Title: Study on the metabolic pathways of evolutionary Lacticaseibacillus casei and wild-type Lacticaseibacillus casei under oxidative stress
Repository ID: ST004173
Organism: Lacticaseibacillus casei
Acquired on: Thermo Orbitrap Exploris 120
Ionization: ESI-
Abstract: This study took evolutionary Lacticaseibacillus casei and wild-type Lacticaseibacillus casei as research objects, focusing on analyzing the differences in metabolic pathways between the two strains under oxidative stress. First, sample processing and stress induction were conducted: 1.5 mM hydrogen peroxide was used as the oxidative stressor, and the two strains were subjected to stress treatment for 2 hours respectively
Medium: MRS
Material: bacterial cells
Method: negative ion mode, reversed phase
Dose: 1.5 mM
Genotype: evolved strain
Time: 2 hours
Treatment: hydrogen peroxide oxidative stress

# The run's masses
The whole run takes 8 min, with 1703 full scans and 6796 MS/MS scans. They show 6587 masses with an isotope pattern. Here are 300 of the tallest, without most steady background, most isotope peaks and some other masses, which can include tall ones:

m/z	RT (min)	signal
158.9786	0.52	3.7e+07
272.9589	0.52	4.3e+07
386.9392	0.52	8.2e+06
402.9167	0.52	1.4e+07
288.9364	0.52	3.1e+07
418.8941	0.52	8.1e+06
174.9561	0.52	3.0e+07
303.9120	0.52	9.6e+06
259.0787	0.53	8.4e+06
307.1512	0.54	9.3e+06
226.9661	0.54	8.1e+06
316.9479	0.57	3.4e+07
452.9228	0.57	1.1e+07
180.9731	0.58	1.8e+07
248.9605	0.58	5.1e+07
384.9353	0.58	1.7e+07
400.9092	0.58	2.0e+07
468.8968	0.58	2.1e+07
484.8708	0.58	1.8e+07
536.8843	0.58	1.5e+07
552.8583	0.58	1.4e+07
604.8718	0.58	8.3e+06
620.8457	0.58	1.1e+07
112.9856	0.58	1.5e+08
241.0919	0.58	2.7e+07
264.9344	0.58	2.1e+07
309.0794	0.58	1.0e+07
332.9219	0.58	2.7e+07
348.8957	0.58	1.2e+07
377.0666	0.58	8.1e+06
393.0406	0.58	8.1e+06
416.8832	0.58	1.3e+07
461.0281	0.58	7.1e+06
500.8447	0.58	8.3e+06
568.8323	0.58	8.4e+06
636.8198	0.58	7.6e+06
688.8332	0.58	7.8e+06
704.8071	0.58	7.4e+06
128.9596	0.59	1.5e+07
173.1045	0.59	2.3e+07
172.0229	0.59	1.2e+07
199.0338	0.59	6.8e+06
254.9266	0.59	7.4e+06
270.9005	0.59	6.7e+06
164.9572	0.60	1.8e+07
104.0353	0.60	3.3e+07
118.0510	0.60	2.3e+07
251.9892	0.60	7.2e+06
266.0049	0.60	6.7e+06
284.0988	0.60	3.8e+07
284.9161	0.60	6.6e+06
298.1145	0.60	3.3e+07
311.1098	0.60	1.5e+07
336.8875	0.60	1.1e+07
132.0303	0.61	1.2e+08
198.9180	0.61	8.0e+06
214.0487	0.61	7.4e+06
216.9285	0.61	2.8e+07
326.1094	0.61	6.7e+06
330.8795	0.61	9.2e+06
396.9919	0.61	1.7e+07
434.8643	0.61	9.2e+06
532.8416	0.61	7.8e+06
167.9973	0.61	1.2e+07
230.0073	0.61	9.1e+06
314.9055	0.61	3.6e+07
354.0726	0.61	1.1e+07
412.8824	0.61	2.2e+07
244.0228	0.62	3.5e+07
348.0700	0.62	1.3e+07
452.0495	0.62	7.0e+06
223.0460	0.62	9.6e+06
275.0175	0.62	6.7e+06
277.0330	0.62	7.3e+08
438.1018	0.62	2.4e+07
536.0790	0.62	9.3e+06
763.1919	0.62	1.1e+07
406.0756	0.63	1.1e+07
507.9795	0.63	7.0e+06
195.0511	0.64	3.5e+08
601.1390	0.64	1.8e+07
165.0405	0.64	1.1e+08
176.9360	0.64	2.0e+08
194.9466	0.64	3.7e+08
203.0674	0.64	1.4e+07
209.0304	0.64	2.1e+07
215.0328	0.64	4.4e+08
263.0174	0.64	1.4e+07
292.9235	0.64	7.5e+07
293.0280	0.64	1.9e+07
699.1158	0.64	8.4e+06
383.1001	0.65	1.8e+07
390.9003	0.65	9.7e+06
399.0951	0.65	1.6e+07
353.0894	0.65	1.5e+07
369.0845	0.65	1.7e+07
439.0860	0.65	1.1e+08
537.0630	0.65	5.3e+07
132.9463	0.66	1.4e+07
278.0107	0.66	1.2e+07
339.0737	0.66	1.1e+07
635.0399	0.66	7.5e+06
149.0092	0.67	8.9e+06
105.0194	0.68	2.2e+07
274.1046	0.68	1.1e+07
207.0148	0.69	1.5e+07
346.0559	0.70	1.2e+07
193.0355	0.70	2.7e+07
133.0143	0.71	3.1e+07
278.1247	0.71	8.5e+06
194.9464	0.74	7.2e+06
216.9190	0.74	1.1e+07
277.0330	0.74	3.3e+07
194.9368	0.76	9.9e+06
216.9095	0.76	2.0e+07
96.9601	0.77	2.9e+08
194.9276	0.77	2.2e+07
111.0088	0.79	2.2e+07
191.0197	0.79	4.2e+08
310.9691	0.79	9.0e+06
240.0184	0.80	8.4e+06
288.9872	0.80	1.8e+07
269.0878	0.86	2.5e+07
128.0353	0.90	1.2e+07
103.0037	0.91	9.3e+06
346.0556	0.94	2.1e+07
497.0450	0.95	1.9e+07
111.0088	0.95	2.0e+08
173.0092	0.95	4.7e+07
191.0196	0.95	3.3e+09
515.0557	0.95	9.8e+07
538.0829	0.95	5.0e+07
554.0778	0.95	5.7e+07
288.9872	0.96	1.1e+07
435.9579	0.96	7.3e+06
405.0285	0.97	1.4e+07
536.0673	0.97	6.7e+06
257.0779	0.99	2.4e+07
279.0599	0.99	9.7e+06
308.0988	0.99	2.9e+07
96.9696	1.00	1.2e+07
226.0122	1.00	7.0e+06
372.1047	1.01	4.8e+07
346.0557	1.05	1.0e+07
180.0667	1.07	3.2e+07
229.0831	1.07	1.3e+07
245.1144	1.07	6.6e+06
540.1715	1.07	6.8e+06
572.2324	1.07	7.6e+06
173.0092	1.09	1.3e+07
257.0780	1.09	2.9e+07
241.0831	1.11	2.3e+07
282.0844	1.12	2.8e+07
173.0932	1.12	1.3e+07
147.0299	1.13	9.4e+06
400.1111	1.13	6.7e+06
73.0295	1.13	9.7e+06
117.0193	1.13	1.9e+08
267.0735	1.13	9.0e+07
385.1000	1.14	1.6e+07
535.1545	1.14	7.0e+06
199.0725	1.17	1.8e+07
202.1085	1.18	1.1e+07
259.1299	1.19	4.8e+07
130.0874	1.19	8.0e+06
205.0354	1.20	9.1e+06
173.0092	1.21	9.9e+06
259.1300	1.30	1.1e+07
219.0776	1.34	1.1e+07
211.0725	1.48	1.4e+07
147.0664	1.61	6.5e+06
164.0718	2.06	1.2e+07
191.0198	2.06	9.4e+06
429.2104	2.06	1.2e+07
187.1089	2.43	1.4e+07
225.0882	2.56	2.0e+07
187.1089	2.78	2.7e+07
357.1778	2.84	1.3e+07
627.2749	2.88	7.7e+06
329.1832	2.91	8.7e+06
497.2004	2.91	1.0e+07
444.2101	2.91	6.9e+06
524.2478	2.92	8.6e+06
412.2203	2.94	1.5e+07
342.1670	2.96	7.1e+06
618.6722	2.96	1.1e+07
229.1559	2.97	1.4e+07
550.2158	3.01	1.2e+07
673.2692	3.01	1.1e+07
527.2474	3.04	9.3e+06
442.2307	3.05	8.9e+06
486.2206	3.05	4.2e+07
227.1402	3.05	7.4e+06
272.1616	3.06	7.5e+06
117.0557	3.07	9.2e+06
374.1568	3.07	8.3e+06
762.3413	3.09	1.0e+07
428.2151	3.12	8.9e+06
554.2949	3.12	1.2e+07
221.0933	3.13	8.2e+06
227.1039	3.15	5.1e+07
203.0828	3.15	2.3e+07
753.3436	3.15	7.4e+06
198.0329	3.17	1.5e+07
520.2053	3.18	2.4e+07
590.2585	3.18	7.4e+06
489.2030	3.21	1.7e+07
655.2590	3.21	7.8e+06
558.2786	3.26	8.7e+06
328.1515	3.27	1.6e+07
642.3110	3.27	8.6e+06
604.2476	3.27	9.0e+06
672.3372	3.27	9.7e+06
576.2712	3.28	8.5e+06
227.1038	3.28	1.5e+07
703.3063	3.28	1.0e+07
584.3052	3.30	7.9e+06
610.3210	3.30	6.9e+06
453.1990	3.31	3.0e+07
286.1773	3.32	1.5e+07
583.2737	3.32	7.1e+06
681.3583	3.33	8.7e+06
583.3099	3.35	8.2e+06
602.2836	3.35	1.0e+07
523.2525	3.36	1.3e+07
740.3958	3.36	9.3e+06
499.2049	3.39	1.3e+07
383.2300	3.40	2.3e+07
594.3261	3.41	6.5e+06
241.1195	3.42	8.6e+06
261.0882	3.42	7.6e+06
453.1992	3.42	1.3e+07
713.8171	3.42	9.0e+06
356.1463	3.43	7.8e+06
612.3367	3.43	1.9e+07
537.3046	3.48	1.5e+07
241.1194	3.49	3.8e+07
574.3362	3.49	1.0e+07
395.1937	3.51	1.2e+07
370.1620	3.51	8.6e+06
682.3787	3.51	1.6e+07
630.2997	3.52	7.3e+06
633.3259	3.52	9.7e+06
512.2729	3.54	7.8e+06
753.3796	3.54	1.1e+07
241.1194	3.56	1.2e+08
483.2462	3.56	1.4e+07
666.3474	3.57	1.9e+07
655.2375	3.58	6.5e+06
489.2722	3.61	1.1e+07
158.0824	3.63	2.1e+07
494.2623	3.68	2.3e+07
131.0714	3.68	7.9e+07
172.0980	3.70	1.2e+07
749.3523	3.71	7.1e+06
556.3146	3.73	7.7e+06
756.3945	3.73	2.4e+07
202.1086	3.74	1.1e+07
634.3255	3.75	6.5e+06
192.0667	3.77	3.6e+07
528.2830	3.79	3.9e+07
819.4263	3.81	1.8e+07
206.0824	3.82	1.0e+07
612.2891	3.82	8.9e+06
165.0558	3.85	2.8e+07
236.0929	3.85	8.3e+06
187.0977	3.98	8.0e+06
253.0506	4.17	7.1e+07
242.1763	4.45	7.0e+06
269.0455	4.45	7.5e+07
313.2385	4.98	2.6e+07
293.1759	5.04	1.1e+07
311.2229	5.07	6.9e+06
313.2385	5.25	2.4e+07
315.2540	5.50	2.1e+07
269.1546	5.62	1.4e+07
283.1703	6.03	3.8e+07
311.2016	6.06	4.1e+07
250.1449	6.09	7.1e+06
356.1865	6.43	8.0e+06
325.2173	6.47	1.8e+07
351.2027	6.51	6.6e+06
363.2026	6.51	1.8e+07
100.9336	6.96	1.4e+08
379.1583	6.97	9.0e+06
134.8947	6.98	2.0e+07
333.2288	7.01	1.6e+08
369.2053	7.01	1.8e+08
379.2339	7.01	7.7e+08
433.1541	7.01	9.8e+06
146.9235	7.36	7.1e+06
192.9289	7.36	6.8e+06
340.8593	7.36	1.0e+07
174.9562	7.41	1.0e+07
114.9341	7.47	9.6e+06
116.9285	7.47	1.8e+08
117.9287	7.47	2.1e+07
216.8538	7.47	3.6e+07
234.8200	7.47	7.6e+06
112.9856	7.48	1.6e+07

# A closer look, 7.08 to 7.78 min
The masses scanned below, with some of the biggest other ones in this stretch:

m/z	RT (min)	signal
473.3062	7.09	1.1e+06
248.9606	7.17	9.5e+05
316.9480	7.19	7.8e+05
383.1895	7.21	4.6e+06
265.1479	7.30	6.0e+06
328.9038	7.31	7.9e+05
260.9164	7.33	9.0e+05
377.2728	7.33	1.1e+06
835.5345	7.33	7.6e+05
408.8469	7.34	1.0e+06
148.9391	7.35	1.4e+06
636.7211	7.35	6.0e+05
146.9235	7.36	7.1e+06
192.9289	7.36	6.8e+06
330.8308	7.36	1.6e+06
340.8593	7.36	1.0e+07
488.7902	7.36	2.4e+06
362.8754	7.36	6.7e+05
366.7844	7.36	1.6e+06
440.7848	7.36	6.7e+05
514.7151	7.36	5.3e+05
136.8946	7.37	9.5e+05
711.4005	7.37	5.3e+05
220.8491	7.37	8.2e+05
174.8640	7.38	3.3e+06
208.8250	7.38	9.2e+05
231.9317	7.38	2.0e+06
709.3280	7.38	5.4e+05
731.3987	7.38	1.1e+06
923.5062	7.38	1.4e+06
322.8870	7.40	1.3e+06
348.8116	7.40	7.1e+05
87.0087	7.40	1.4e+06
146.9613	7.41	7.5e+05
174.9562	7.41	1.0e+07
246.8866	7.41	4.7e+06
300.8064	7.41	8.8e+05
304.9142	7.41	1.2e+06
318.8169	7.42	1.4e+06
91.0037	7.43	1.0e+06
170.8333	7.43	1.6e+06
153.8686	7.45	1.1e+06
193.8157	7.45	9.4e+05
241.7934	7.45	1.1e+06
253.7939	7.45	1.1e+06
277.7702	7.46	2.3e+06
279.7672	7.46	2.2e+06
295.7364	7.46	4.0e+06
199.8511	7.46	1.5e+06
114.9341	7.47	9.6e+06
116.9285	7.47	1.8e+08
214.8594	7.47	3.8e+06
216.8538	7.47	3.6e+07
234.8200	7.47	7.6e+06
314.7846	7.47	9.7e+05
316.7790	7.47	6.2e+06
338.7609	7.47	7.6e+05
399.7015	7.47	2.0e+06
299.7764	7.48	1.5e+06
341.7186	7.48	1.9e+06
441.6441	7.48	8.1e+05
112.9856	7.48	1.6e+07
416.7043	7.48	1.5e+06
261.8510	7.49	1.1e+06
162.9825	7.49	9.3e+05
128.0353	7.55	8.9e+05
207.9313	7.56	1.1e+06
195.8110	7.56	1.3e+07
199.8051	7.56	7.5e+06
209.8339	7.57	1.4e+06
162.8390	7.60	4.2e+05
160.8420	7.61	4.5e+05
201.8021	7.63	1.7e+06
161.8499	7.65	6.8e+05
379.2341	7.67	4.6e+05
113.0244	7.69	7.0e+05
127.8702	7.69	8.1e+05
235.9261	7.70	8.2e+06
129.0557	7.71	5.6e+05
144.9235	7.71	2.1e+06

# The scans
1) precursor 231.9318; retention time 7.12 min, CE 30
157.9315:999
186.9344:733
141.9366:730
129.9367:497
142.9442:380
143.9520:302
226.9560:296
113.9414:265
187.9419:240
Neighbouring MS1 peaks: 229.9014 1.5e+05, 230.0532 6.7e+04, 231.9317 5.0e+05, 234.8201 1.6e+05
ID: Reads as inorganic or metal-containing ion. Estimated probability 0.80.

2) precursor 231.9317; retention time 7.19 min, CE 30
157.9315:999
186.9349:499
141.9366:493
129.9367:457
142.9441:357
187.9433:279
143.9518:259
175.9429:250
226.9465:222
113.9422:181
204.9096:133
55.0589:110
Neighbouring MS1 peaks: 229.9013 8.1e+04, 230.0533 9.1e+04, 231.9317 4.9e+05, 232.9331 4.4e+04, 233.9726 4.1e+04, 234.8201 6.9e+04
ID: Reads as inorganic or metal-containing ion. Estimated probability 0.80.

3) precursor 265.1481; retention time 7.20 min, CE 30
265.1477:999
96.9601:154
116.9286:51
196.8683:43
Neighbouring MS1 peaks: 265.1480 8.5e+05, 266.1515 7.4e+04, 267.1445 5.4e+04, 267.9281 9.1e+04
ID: Likely formula C12H26O4S ([M-H]-, ion C12H25O4S-). Estimated probability 0.84.
Peaks:
- m/z 265.1477 precursor
- m/z 96.9601 HO4S-

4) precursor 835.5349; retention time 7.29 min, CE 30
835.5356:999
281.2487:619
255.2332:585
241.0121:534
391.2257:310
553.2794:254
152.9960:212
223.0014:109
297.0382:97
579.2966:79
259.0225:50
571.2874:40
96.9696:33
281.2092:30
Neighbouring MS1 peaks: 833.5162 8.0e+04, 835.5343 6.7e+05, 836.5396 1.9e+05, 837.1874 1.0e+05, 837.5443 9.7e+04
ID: The fragments point to phosphatidylinositol: PI 16:0_18:1, C43H81O13P, [M-H]-.
Peaks:
- m/z 835.5356 precursor
- m/z 571.2874 C25H48O12P-
- m/z 553.2794 C25H46O11P-
- m/z 391.2257 C19H36O6P-
- m/z 297.0382 C9H14O9P-
- m/z 281.2487 C18H33O2-
- m/z 259.0225 C6H12O9P-
- m/z 255.2332 C16H31O2-
- m/z 241.0121 C6H10O8P-
- m/z 223.0014 C6H8O7P-
- m/z 152.9960 C3H6O5P-
- m/z 96.9696 H2O4P-

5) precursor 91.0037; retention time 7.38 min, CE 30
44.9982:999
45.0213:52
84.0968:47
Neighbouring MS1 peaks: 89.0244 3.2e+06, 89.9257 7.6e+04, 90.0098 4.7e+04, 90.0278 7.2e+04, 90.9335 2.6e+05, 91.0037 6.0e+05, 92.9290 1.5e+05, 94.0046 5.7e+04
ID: Composition C2H3O4-; not identified further. Estimated probability 0.96.
Peaks:
- m/z 44.9982 CHO2- (CH2O2 lost)

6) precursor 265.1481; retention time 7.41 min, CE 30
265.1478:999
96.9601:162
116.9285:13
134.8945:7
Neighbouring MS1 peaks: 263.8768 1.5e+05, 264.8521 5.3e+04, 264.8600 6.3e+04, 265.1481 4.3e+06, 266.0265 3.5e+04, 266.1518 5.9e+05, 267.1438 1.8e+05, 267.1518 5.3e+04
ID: Likely formula C12H26O4S ([M-H]-, ion C12H25O4S-). Estimated probability 0.93. Likely class: Organic sulfuric acids and derivatives.
Peaks:
- m/z 265.1478 precursor
- m/z 96.9601 HO4S-

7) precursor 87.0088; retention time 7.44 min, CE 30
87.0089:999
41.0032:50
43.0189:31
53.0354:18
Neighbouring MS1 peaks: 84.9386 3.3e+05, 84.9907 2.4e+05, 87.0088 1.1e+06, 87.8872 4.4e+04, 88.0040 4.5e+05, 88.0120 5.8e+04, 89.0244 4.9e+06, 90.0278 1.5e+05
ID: Composition C3H3O3-; not identified further. Estimated probability 1.00.
Peaks:
- m/z 87.0089 precursor
- m/z 43.0189 C2H3O- (CO2 lost)
- m/z 41.0032 C2HO- (CH2O2 lost)

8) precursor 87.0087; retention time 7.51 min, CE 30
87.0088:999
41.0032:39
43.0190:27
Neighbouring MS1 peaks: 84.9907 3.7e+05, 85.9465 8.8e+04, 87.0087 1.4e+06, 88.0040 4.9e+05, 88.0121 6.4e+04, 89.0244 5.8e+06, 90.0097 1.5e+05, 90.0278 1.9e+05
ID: Composition C3H3O3-; not identified further. Estimated probability 1.00.
Peaks:
- m/z 87.0088 precursor
- m/z 43.0190 C2H3O- (CO2 lost)
- m/z 41.0032 C2HO- (CH2O2 lost)

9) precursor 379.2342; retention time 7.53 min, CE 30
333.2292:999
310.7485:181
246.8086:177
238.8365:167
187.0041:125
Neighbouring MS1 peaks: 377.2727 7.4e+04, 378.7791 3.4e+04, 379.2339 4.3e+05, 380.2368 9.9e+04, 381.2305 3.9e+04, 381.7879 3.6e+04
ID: Composition C18H35O8-; not identified further. Estimated probability 0.93. Likely class: Fatty Acyls.
Peaks:
- m/z 333.2292 C17H33O6- (CH2O2 lost)

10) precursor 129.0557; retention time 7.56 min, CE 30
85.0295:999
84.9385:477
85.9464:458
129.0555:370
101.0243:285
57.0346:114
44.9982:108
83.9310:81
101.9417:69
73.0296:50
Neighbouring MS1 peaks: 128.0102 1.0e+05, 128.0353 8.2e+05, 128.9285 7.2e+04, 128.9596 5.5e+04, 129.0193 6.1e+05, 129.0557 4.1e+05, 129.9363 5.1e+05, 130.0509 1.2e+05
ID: Composition C6H9O3-; not identified further. Estimated probability 0.99.
Peaks:
- m/z 129.0555 precursor
- m/z 101.0243 C4H5O3- (C2H4 lost)
- m/z 85.0295 C4H5O2- (C2H4O lost)
- m/z 73.0296 C3H5O2- (C3H4O lost)
- m/z 57.0346 C3H5O- (C3H4O2 lost)
- m/z 44.9982 CHO2- (C5H8O lost)

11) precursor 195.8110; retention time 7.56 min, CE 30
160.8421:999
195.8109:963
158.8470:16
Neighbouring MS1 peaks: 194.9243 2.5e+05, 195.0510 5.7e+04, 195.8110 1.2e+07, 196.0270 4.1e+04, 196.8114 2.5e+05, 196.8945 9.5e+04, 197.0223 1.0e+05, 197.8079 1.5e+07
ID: Reads as inorganic or metal-containing ion. Estimated probability 0.80.

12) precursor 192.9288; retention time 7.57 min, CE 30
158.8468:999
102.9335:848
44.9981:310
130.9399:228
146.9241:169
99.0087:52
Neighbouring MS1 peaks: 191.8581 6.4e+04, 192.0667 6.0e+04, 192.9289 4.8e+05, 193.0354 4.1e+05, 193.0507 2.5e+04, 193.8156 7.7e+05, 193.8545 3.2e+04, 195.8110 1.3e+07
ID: Reads as inorganic or metal-containing ion. Estimated probability 0.80. The spectrum may be mixed.

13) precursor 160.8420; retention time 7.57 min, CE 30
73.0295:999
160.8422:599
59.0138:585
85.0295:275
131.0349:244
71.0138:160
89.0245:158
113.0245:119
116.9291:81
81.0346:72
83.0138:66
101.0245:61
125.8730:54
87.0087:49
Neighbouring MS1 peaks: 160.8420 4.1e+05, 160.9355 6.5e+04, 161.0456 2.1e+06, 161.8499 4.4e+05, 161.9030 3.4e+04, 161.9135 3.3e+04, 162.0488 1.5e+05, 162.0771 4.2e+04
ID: Not annotated. The spectrum may be mixed.

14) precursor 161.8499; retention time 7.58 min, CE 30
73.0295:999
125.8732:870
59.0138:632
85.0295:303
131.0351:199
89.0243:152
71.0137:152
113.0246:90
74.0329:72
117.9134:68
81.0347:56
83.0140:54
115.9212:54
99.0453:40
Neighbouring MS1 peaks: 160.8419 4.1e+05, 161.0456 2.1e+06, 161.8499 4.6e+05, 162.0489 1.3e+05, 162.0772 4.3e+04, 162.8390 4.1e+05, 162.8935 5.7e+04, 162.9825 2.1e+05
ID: Mass differences fit HCl to 125.8732.

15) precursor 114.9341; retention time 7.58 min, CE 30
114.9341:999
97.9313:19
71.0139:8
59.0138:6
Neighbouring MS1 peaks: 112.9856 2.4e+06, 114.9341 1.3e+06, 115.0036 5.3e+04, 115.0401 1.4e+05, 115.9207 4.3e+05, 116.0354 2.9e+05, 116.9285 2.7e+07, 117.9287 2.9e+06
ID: Reads as inorganic or metal-containing ion. This scan alone may not settle the call. Estimated probability 0.78.

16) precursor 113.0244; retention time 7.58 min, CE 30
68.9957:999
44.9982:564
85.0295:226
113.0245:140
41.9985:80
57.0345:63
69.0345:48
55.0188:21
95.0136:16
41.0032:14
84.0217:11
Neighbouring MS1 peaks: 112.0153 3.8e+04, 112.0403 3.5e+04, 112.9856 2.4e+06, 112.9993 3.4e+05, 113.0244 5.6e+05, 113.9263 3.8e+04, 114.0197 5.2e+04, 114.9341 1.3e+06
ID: Composition C5H5O3-; not identified further. The spectrum may be mixed.

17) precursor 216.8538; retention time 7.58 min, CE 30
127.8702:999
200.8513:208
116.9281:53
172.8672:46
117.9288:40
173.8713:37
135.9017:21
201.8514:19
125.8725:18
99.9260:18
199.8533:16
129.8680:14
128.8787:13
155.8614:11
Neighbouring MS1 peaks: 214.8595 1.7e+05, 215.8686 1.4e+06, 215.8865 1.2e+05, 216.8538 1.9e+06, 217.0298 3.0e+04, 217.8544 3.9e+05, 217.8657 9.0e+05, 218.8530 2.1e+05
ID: Reads as inorganic or metal-containing ion. Estimated probability 0.80.

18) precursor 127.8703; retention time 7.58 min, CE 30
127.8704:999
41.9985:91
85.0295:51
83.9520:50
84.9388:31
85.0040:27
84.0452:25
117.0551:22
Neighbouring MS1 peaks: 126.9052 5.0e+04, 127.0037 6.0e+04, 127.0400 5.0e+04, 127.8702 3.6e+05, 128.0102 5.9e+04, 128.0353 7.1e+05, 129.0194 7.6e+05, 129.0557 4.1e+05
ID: No confident match or formula. The spectrum may be mixed.

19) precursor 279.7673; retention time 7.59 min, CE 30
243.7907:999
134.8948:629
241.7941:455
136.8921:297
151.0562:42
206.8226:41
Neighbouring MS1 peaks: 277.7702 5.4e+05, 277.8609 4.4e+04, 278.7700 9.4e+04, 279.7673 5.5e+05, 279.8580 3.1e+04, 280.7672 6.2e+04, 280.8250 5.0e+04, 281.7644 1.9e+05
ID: Reads as inorganic or metal-containing ion. Estimated probability 0.80.

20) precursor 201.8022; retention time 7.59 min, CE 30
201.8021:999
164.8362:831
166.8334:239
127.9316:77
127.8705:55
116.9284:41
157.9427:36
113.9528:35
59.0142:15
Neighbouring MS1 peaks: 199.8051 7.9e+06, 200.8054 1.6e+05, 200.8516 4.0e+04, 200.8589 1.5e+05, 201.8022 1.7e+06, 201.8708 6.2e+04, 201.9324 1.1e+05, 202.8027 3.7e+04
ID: Reads as inorganic or metal-containing ion. Estimated probability 0.80.

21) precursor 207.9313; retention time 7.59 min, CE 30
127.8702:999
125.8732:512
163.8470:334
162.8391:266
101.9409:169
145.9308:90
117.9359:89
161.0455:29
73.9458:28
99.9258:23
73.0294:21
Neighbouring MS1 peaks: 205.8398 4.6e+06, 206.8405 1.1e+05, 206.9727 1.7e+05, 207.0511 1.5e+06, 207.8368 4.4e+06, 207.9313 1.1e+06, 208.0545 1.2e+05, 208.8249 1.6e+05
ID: Reads as inorganic or metal-containing ion. Estimated probability 0.80. The spectrum may be mixed.

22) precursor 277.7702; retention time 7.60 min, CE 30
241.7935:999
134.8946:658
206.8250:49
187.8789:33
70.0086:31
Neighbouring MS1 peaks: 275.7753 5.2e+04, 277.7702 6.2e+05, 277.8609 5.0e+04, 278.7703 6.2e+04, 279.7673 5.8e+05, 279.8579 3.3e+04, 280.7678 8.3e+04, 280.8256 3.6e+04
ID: Reads as inorganic or metal-containing ion. Estimated probability 0.80.

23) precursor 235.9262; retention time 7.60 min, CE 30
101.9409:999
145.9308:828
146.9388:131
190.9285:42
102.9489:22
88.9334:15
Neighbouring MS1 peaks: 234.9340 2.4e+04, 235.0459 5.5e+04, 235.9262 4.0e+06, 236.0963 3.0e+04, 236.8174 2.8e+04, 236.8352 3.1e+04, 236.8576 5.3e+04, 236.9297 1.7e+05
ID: Reads as inorganic or metal-containing ion. Estimated probability 0.80.

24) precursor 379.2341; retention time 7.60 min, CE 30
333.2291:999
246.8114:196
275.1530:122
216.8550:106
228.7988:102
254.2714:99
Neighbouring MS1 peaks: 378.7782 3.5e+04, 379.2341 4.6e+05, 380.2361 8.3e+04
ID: Composition C18H35O8-; not identified further. This scan alone may not settle the call. Estimated probability 0.91.
Peaks:
- m/z 333.2291 C17H33O6- (CH2O2 lost)

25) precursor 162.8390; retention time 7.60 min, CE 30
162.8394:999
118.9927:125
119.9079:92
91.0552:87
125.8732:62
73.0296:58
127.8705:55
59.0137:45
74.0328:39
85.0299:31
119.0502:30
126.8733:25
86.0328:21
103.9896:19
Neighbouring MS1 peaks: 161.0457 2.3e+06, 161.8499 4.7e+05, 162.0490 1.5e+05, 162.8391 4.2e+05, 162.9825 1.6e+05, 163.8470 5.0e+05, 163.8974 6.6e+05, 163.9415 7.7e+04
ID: Not annotated. The spectrum may be mixed.

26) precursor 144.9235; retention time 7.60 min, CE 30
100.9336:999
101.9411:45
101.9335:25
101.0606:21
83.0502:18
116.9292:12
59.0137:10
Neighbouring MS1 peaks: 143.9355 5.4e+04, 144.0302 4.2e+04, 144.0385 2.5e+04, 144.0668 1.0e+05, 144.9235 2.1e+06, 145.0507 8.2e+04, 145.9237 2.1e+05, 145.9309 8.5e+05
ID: Reads as inorganic or metal-containing ion. Estimated probability 0.80.

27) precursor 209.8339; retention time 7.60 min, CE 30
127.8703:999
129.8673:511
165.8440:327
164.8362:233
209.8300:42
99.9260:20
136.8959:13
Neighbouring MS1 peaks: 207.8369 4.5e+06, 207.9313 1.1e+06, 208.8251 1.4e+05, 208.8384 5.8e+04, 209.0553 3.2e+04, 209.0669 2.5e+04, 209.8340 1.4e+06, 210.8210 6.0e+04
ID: Reads as inorganic or metal-containing ion. Estimated probability 0.80.

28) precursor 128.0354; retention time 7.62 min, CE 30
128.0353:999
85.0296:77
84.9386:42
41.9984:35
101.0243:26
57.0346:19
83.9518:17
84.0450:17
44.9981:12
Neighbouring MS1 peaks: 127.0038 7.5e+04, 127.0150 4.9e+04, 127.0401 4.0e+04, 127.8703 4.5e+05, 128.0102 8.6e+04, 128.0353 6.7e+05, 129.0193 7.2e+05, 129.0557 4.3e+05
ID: Composition C5H6NO3-; not identified further. Estimated probability 1.00.
Peaks:
- m/z 128.0353 precursor
- m/z 101.0243 C4H5O3- (HCN lost)
- m/z 85.0296 C4H5O2- (HNCO lost)
- m/z 84.0450 C4H6NO- (CO2 lost)
- m/z 57.0346 C3H5O- (C2HNO2 lost)
- m/z 44.9981 CHO2- (C4H5NO lost)
- m/z 41.9984 CNO- (C4H6O2 lost)

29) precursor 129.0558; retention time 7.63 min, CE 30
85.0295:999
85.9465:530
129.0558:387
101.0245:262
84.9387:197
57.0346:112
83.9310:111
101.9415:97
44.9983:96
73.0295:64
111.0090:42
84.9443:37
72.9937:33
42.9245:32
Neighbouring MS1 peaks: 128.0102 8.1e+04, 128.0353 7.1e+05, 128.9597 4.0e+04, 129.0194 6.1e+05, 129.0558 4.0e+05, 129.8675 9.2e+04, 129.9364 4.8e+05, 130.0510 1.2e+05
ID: Composition C6H9O3-; not identified further. Estimated probability 1.00.
Peaks:
- m/z 129.0558 precursor
- m/z 101.0245 C4H5O3- (C2H4 lost)
- m/z 85.0295 C4H5O2- (C2H4O lost)
- m/z 73.0295 C3H5O2- (C3H4O lost)
- m/z 57.0346 C3H5O- (C3H4O2 lost)
- m/z 44.9983 CHO2- (C5H8O lost)

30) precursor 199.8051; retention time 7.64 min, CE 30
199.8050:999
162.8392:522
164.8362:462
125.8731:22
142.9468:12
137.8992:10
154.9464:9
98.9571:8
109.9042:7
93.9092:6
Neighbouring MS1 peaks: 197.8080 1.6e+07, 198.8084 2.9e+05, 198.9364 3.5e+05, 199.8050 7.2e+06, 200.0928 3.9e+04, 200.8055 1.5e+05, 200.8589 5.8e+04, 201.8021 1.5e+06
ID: Reads as inorganic or metal-containing ion. Estimated probability 0.80.

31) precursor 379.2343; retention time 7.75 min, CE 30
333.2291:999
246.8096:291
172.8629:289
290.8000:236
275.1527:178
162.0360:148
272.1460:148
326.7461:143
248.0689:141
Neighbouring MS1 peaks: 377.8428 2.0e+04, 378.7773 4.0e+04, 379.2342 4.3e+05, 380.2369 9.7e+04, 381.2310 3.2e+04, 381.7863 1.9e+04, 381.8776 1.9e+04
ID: Composition C18H35O8-; not identified further. This scan alone may not settle the call.

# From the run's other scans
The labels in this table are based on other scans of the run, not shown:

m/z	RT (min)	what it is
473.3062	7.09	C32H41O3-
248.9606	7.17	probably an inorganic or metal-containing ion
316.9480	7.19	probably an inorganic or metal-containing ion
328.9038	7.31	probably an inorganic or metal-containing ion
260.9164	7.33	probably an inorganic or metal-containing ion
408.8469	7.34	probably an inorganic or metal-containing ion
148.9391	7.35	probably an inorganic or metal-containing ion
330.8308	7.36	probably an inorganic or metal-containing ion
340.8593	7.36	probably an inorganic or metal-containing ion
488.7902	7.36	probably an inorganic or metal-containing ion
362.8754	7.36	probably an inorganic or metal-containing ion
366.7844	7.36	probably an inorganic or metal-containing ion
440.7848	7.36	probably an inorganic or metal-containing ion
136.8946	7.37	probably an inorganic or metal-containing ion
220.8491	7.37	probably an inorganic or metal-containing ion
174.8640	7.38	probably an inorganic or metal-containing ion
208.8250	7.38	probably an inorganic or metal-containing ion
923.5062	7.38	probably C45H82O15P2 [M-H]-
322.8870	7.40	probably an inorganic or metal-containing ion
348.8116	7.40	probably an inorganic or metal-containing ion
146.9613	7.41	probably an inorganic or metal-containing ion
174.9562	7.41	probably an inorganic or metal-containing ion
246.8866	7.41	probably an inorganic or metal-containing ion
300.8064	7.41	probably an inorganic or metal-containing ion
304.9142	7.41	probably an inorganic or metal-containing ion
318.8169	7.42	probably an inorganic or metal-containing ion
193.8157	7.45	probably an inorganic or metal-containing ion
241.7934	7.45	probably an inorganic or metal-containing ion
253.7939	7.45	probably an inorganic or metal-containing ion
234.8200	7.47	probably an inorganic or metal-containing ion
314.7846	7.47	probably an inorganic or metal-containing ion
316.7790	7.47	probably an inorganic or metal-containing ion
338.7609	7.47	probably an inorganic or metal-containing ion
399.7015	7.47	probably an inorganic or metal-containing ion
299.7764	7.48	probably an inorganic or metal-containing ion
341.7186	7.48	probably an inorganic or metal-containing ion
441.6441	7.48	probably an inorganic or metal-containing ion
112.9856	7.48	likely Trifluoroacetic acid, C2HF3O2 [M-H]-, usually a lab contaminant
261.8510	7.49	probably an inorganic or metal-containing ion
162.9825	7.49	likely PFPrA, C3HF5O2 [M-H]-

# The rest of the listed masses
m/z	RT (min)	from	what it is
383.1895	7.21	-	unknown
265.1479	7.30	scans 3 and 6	probably C12H26O4S [M-H]-
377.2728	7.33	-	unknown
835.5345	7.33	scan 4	PI 16:0_18:1, C43H81O13P [M-H]-
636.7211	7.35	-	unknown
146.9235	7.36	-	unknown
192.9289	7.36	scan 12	probably an inorganic or metal-containing ion
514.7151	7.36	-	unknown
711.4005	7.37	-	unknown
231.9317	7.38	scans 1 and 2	probably an inorganic or metal-containing ion
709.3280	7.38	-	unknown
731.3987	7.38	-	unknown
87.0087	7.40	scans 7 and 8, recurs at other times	C3H3O3- (perhaps background, or a peak's tail)
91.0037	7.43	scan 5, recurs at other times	C2H3O4- (perhaps background, or a peak's tail)
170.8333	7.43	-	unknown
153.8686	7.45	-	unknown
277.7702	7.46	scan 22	probably an inorganic or metal-containing ion
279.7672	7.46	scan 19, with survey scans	probably an isotope peak of 277.7702
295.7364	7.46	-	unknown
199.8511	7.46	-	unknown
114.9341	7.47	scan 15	probably an inorganic or metal-containing ion
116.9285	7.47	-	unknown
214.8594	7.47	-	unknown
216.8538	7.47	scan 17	probably an inorganic or metal-containing ion
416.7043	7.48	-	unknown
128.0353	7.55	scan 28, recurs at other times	C5H6NO3- (perhaps background, or a peak's tail)
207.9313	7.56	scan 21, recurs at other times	probably an inorganic or metal-containing ion (perhaps background, or a peak's tail)
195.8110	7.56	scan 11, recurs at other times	probably an inorganic or metal-containing ion (perhaps background, or a peak's tail)
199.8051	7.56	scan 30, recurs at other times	probably an inorganic or metal-containing ion (perhaps background, or a peak's tail)
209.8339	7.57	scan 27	probably an inorganic or metal-containing ion
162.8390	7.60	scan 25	unknown
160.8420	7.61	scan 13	unknown
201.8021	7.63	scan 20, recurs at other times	probably an inorganic or metal-containing ion (perhaps background, or a peak's tail)
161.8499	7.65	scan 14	unknown
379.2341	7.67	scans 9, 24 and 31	C18H35O8-
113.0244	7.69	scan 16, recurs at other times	probably C5H5O3- (the spectrum may be mixed) (perhaps background, or a peak's tail)
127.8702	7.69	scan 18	unknown
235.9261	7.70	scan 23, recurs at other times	probably an inorganic or metal-containing ion (perhaps background, or a peak's tail)
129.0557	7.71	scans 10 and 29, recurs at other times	C6H9O3- (perhaps background, or a peak's tail)
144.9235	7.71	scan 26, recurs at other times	probably an inorganic or metal-containing ion (perhaps background, or a peak's tail)